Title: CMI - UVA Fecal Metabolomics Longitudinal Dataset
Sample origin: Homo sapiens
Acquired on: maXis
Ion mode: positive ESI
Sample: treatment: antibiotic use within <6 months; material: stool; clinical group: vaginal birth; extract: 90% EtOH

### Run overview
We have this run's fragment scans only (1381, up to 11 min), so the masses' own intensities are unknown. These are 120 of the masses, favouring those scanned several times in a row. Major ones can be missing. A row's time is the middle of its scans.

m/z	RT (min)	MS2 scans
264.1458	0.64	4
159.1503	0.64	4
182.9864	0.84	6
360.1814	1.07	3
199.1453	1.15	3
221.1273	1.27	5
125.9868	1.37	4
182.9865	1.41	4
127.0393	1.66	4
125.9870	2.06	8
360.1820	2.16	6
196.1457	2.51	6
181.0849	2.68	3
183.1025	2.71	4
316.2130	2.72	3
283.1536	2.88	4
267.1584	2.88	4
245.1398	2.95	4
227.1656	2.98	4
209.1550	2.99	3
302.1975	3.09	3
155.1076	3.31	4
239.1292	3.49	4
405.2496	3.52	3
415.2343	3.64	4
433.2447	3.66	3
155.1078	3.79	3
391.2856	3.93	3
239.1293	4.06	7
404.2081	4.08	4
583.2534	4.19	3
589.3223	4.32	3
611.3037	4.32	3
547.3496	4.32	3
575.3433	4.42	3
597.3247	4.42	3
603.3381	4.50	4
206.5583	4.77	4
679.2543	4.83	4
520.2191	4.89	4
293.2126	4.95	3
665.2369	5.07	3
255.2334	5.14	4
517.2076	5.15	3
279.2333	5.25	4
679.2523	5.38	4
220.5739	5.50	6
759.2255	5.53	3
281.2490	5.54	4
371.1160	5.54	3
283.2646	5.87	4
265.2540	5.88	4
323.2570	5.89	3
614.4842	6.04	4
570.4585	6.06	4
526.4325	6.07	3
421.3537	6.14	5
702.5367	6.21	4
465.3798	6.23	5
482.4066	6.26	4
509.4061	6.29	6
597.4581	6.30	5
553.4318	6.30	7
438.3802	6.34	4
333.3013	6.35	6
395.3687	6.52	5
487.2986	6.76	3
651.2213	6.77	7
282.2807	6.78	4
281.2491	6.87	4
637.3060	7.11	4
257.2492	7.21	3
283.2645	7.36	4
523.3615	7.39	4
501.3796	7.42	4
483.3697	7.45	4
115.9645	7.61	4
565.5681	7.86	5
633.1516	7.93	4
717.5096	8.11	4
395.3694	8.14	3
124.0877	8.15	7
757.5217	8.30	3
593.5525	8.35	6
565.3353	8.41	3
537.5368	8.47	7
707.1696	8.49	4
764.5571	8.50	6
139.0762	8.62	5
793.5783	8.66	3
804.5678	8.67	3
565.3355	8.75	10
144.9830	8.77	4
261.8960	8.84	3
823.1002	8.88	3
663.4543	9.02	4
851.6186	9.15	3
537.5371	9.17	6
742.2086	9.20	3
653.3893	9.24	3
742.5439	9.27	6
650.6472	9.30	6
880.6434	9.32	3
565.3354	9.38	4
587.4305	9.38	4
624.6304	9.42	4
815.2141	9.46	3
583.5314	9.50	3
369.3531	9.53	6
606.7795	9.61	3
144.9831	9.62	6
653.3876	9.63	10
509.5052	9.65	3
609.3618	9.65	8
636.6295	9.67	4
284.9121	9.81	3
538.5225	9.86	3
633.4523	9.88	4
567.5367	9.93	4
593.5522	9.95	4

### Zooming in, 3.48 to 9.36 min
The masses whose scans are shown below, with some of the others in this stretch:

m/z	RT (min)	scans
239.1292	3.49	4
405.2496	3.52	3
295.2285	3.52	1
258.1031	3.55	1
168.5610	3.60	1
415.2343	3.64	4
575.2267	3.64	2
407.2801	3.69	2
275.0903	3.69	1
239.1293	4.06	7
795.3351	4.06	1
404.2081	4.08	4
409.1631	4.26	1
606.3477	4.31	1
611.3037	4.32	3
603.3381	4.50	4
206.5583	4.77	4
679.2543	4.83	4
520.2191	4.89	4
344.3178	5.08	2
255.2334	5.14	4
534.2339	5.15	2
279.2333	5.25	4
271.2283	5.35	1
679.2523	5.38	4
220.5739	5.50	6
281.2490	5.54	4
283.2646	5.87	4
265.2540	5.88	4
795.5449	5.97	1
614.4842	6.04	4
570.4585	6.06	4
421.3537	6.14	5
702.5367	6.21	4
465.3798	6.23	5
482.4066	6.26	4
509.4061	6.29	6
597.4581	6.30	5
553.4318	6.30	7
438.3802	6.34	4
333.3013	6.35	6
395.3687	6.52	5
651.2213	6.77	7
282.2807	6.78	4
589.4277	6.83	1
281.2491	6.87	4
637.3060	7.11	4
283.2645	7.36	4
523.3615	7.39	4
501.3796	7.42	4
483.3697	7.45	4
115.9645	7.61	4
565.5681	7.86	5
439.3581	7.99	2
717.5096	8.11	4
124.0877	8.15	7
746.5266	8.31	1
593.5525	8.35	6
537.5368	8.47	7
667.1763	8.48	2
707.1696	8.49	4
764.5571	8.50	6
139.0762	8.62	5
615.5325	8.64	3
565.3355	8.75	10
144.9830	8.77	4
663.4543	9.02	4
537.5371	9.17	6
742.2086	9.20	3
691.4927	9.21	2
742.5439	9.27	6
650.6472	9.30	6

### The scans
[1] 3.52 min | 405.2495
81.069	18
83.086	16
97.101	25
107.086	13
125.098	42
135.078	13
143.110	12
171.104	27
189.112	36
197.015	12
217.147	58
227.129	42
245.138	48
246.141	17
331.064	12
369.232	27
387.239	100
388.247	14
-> Best ion formula, uncertain: C20H37O8+.
Assigned peaks:
- m/z 81.069 C6H9+
- m/z 83.086 C6H11+
- m/z 97.101 C7H13+
- m/z 107.086 C8H11+
- m/z 189.112 C9H17O4+
- m/z 227.129 C12H19O4+ (C8H18O4 lost)
- m/z 245.138 C12H21O5+ (C8H16O3 lost)
- m/z 387.239 C20H35O7+ (H2O lost)

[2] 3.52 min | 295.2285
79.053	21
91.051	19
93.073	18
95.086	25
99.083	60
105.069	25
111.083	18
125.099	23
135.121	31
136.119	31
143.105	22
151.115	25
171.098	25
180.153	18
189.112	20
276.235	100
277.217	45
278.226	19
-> The ion is C18H31O3+. Much of the strong signal is not assigned to this ion.

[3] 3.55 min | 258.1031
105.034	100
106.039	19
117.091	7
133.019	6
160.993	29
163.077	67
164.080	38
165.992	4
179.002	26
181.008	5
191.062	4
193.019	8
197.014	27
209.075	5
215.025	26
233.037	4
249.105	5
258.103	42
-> Likely calcium adduct ion: CaC10H20NO4+.

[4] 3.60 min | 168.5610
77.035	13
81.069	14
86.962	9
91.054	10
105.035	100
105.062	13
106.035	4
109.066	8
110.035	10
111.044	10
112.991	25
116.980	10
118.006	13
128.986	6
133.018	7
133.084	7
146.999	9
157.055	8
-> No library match. No formula scored well.

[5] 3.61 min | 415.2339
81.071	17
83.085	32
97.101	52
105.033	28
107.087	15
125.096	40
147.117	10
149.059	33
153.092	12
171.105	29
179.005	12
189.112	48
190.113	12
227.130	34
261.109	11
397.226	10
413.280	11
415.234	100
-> Best ion formula, uncertain: C21H35O8+.
Assigned peaks:
- m/z 81.071 C6H9+
- m/z 83.085 C6H11+
- m/z 97.101 C7H13+
- m/z 105.033 C7H5O+
- m/z 107.087 C8H11+
- m/z 125.096 C8H13O+
- m/z 147.117 C11H15+
- m/z 153.092 C9H13O2+
- m/z 189.112 C9H17O4+
- m/z 227.130 C12H19O4+ (C9H16O4 lost)
- m/z 397.226 C21H33O7+ (H2O lost)
- m/z 415.234 C21H35O8+ precursor

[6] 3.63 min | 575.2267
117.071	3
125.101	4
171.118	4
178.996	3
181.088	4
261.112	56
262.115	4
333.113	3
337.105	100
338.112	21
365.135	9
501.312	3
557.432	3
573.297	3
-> Best ion formula, uncertain: C31H36NaO9+.
Assigned peaks:
- m/z 337.105 C18H18NaO5+
- m/z 338.112 C18H19NaO5+•
- m/z 365.135 C20H22NaO5+

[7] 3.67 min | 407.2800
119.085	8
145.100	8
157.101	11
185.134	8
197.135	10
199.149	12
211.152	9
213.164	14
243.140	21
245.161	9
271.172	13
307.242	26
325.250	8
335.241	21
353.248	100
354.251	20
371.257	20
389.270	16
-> Likely 3-alpha-7-beta-12-keto, CC(CCC(=O)O)C1CCC2C3C(O)CC4CC(O)CCC4(C)C3CC(=O)C12C (C24H38O5, [M+H]+). Likely class: Steroids and steroid derivatives.
Structure candidates for C24H38O5 [M+H]+, most likely first:
- 3-alpha-7-beta-12-keto, CC(CCC(=O)O)C1CCC2C3C(O)CC4CC(O)CCC4(C)C3CC(=O)C12C 0.72
- something else 0.28
Assigned peaks:
- m/z 119.085 C9H11+
- m/z 157.101 C12H13+
- m/z 185.134 C14H17+
- m/z 199.149 C15H19+
- m/z 213.164 C16H21+ (C8H18O5 lost)
- m/z 307.242 C23H31+
- m/z 353.248 C24H33O2+ (3 H2O lost)
- m/z 371.257 C24H35O3+ (2 H2O lost)
- m/z 389.270 C24H37O4+ (H2O lost)

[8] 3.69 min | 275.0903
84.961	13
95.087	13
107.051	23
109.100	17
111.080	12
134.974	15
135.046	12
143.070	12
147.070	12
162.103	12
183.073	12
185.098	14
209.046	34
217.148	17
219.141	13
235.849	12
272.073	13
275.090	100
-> Best ion formula, uncertain: C13H16NaO5+.

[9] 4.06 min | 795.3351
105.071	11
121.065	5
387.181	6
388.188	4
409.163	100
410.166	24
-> Best ion formula, uncertain: C44H52NaO12+.
Assigned peaks:
- m/z 105.071 C8H9+
- m/z 121.065 C8H9O+

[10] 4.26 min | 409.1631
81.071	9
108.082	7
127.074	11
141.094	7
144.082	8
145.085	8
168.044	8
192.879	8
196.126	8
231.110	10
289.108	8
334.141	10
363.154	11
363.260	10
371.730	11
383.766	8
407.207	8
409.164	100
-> Best ion formula, uncertain: C22H26NaO6+. This scan alone may not settle the call.

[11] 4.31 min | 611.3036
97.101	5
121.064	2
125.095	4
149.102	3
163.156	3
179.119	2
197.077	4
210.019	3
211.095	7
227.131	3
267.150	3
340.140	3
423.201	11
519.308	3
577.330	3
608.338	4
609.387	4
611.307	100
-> Best ion formula, uncertain: C29H48NaO12+. This ion alone may not settle the call.

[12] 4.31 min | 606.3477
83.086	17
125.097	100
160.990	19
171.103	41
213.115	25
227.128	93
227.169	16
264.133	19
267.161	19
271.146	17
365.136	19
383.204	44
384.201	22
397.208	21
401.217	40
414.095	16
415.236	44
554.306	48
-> The ion is C29H52NO12+. Likely class: Glycerolipids. This scan alone may not settle the call.
Assigned peaks:
- m/z 83.086 C6H11+
- m/z 125.097 C8H13O+
- m/z 171.103 C9H15O3+
- m/z 213.115 C14H15NO+•
- m/z 227.128 C12H19O4+
- m/z 227.169 C16H21N+•
- m/z 267.161 C15H23O4+
- m/z 397.208 C17H33O10+
- m/z 401.217 C20H33O8+
- m/z 415.236 C21H35O8+ (C8H17NO4 lost)

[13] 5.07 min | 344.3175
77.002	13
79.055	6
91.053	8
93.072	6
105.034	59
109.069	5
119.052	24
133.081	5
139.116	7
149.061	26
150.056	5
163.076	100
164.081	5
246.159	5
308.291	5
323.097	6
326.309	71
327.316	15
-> C20H42NO3+; most likely C20H41NO3 as [M+H]+. No structure assigned.

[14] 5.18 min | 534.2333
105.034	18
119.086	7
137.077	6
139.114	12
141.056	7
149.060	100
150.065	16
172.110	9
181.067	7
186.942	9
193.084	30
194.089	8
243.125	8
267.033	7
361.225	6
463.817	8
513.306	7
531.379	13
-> C27H36NO10+; most likely C27H32O10 as [M+NH4]+. No structure assigned. Likely class: Benzene and substituted derivatives. This scan alone may not settle the call.
Structure candidates for C27H32O10 [M+NH4]+, most likely first:
- O=C(CCCC(=O)OCCOCCOC(=O)c1ccccc1)OCCOCCOC(=O)c1ccccc1 (in silico) 0.13
- CC(CC(=O)OCCOCCOC(=O)c1ccccc1)C(=O)OCCOCCOC(=O)c1ccccc1 (in silico) 0.03
- something else 0.84
Assigned peaks:
- m/z 105.034 C7H5O+
- m/z 119.086 C9H11+
- m/z 141.056 C7H9O3+
- m/z 149.060 C9H9O2+
- m/z 243.125 C12H19O5+

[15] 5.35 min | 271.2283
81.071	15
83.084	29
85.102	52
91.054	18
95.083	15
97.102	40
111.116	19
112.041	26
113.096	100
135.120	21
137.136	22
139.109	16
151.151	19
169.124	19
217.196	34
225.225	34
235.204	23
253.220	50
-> The ion is C16H31O3+.

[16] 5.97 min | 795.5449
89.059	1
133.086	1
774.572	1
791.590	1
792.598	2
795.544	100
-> Best ion formula, uncertain: C39H80NaO14+. This ion alone may not settle the call.

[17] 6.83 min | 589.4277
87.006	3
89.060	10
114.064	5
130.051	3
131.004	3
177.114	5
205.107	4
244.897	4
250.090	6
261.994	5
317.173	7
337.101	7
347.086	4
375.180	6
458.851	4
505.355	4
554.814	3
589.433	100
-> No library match. No formula scored well. Fragments with one fitting formula: 130.051 C5H8NO3+, 89.060 C4H9O2+. Often a marker: 89.060 (polyethylene glycol unit); isomers are possible.

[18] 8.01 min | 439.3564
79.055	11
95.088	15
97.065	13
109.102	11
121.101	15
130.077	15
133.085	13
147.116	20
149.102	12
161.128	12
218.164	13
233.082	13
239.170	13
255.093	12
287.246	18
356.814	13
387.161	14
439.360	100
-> The ion is C30H47O2+. This scan alone may not settle the call.

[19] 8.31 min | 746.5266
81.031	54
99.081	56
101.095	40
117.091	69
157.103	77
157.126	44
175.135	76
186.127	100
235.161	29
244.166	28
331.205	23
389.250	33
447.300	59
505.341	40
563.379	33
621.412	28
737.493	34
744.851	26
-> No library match. No formula scored well. Fragments with one fitting formula: 157.103 C12H13+, 99.081 C6H11O+.

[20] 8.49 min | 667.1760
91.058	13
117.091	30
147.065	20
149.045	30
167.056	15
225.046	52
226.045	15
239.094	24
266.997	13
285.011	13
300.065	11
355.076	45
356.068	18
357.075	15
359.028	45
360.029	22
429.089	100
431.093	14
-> Likely siloxane background ion.

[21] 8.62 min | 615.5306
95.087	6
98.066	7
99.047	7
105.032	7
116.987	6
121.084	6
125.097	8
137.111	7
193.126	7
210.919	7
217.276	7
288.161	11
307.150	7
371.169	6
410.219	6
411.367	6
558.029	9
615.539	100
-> Best ion formula, uncertain: C38H72NaO4+. This ion alone may not settle the call.

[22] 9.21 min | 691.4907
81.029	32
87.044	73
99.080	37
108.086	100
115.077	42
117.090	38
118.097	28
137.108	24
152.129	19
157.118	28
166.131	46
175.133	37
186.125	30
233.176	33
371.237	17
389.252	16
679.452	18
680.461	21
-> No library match. No formula scored well. Fragments with one fitting formula: 137.108 C8H13N2+, 118.097 C4H12N3O+, 115.077 C6H11O2+, 87.044 C4H7O2+.

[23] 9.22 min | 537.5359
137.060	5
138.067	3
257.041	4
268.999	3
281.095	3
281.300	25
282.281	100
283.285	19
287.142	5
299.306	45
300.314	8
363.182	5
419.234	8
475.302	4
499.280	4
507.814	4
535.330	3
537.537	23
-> [M+H]+ of C34H68N2O2; a weak lead is N-[2-(hexadecanoylamino)ethyl]hexadecanamide, CCCCCCCCCCCCCCCC(=O)NCCNC(=O)CCCCCCCCCCCCCCC or something close to it. Likely class: Fatty Acyls.
Assigned peaks:
- m/z 137.060 C8H9O2+
- m/z 282.281 C18H36NO+
- m/z 299.306 C18H39N2O+
- m/z 537.537 C34H69N2O2+ precursor

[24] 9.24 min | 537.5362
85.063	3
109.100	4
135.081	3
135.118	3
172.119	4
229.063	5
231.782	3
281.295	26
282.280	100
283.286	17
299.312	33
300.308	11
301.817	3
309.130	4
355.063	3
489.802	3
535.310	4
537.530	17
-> C34H69N2O2+; most likely C34H68N2O2 as [M+H]+. No structure assigned. This scan alone may not settle the call.
Structure candidates for C34H68N2O2 [M+H]+, most likely first:
- N-[2-(hexadecanoylamino)ethyl]hexadecanamide, CCCCCCCCCCCCCCCC(=O)NCCNC(=O)CCCCCCCCCCCCCCC 0.17
- 2-hexyl-N-[2-(2-hexyldecanoylamino)ethyl]decanamide, CCCCCCCCC(CCCCCC)C(=O)NCCNC(=O)C(CCCCCC)CCCCCCCC 0.05
- something else 0.78
Assigned peaks:
- m/z 281.295 C18H37N2+
- m/z 282.280 C18H36NO+

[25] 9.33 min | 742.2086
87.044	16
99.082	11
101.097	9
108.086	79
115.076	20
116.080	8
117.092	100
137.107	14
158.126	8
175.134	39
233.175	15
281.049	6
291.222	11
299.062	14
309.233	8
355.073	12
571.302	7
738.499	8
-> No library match. No formula scored well. Fragments with one fitting formula: 117.092 C6H13O2+, 101.097 C6H13O+, 87.044 C4H7O2+.

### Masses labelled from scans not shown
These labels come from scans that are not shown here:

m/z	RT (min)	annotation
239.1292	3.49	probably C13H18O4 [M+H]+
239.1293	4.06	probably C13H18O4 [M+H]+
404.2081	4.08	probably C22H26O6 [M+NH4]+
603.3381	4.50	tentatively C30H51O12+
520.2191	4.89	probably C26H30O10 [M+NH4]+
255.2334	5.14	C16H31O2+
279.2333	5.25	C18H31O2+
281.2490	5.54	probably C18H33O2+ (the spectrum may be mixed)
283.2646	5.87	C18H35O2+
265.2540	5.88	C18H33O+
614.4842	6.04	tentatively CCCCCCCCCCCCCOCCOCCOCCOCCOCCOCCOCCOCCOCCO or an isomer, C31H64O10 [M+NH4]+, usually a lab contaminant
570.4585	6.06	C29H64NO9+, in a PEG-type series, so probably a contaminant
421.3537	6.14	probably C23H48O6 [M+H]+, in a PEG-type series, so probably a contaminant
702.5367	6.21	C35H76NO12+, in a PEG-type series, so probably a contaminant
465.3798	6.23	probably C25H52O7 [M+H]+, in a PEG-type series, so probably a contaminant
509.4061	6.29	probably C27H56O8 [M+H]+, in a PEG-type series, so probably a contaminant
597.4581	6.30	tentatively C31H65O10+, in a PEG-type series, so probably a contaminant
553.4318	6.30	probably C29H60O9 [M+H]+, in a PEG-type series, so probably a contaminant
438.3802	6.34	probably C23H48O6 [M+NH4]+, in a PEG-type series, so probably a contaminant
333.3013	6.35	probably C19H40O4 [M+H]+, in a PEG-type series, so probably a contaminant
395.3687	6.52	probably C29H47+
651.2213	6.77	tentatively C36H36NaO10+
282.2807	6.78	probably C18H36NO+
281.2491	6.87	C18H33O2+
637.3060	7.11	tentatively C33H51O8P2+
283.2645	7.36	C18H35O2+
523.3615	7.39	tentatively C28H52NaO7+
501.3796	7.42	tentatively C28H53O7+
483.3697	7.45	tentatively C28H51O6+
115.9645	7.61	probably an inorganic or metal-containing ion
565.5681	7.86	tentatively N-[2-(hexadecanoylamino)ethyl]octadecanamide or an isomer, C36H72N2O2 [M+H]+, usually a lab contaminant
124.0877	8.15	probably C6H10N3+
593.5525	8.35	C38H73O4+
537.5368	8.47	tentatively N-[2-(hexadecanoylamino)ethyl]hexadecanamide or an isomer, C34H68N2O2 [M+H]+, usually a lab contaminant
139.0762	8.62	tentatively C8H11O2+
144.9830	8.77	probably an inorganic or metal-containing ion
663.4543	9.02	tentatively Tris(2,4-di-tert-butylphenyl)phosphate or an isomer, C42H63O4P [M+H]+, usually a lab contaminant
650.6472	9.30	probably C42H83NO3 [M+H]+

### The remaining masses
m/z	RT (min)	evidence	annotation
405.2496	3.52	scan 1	tentatively C20H37O8+
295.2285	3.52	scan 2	probably C18H31O3+ (the spectrum may be mixed)
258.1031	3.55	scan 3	probably a calcium adduct ion
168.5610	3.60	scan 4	unassigned
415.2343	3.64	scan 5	tentatively C21H35O8+
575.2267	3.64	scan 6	tentatively C31H36NaO9+
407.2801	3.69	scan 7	likely 3-alpha-7-beta-12-keto, C24H38O5 [M+H]+
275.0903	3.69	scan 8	tentatively C13H16NaO5+
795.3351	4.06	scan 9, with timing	probably [2M+Na]+ of the molecule that gives 404.2081 (C22H26O6)
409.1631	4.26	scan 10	tentatively C22H26NaO6+
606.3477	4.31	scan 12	probably C29H52NO12+
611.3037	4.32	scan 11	tentatively C29H48NaO12+
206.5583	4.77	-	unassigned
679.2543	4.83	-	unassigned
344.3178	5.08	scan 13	probably C20H41NO3 [M+H]+
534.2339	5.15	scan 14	probably C27H32O10 [M+NH4]+
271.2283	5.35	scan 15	probably C16H31O3+
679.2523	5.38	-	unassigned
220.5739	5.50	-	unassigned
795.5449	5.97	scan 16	tentatively C39H80NaO14+
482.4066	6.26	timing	probably [M+NH4]+ of the molecule that gives 465.3798 (C25H52O7), in a PEG-type series, so probably a contaminant
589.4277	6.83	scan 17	unassigned
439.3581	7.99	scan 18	probably C30H47O2+
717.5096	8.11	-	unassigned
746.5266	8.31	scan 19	unassigned
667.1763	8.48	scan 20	probably a siloxane background ion
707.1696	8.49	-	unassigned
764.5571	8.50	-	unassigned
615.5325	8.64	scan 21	tentatively C38H72NaO4+
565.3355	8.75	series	likely a PEG-type polymer or detergent, one of a series with steps of C2H4O
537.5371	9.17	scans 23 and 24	tentatively N-[2-(hexadecanoylamino)ethyl]hexadecanamide or an isomer, C34H68N2O2 [M+H]+, usually a lab contaminant
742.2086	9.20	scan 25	unassigned
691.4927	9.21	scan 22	unassigned
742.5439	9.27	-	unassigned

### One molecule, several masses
- At 4.08 min, 2 masses probably come from one molecule, C22H26O6: 404.2081 [M+NH4]+ and 795.3351 [2M+Na]+.
- At 6.23 min, 2 masses probably come from one molecule, C25H52O7, in a PEG-type series, so probably a contaminant: 465.3798 [M+H]+ and 482.4066 [M+NH4]+.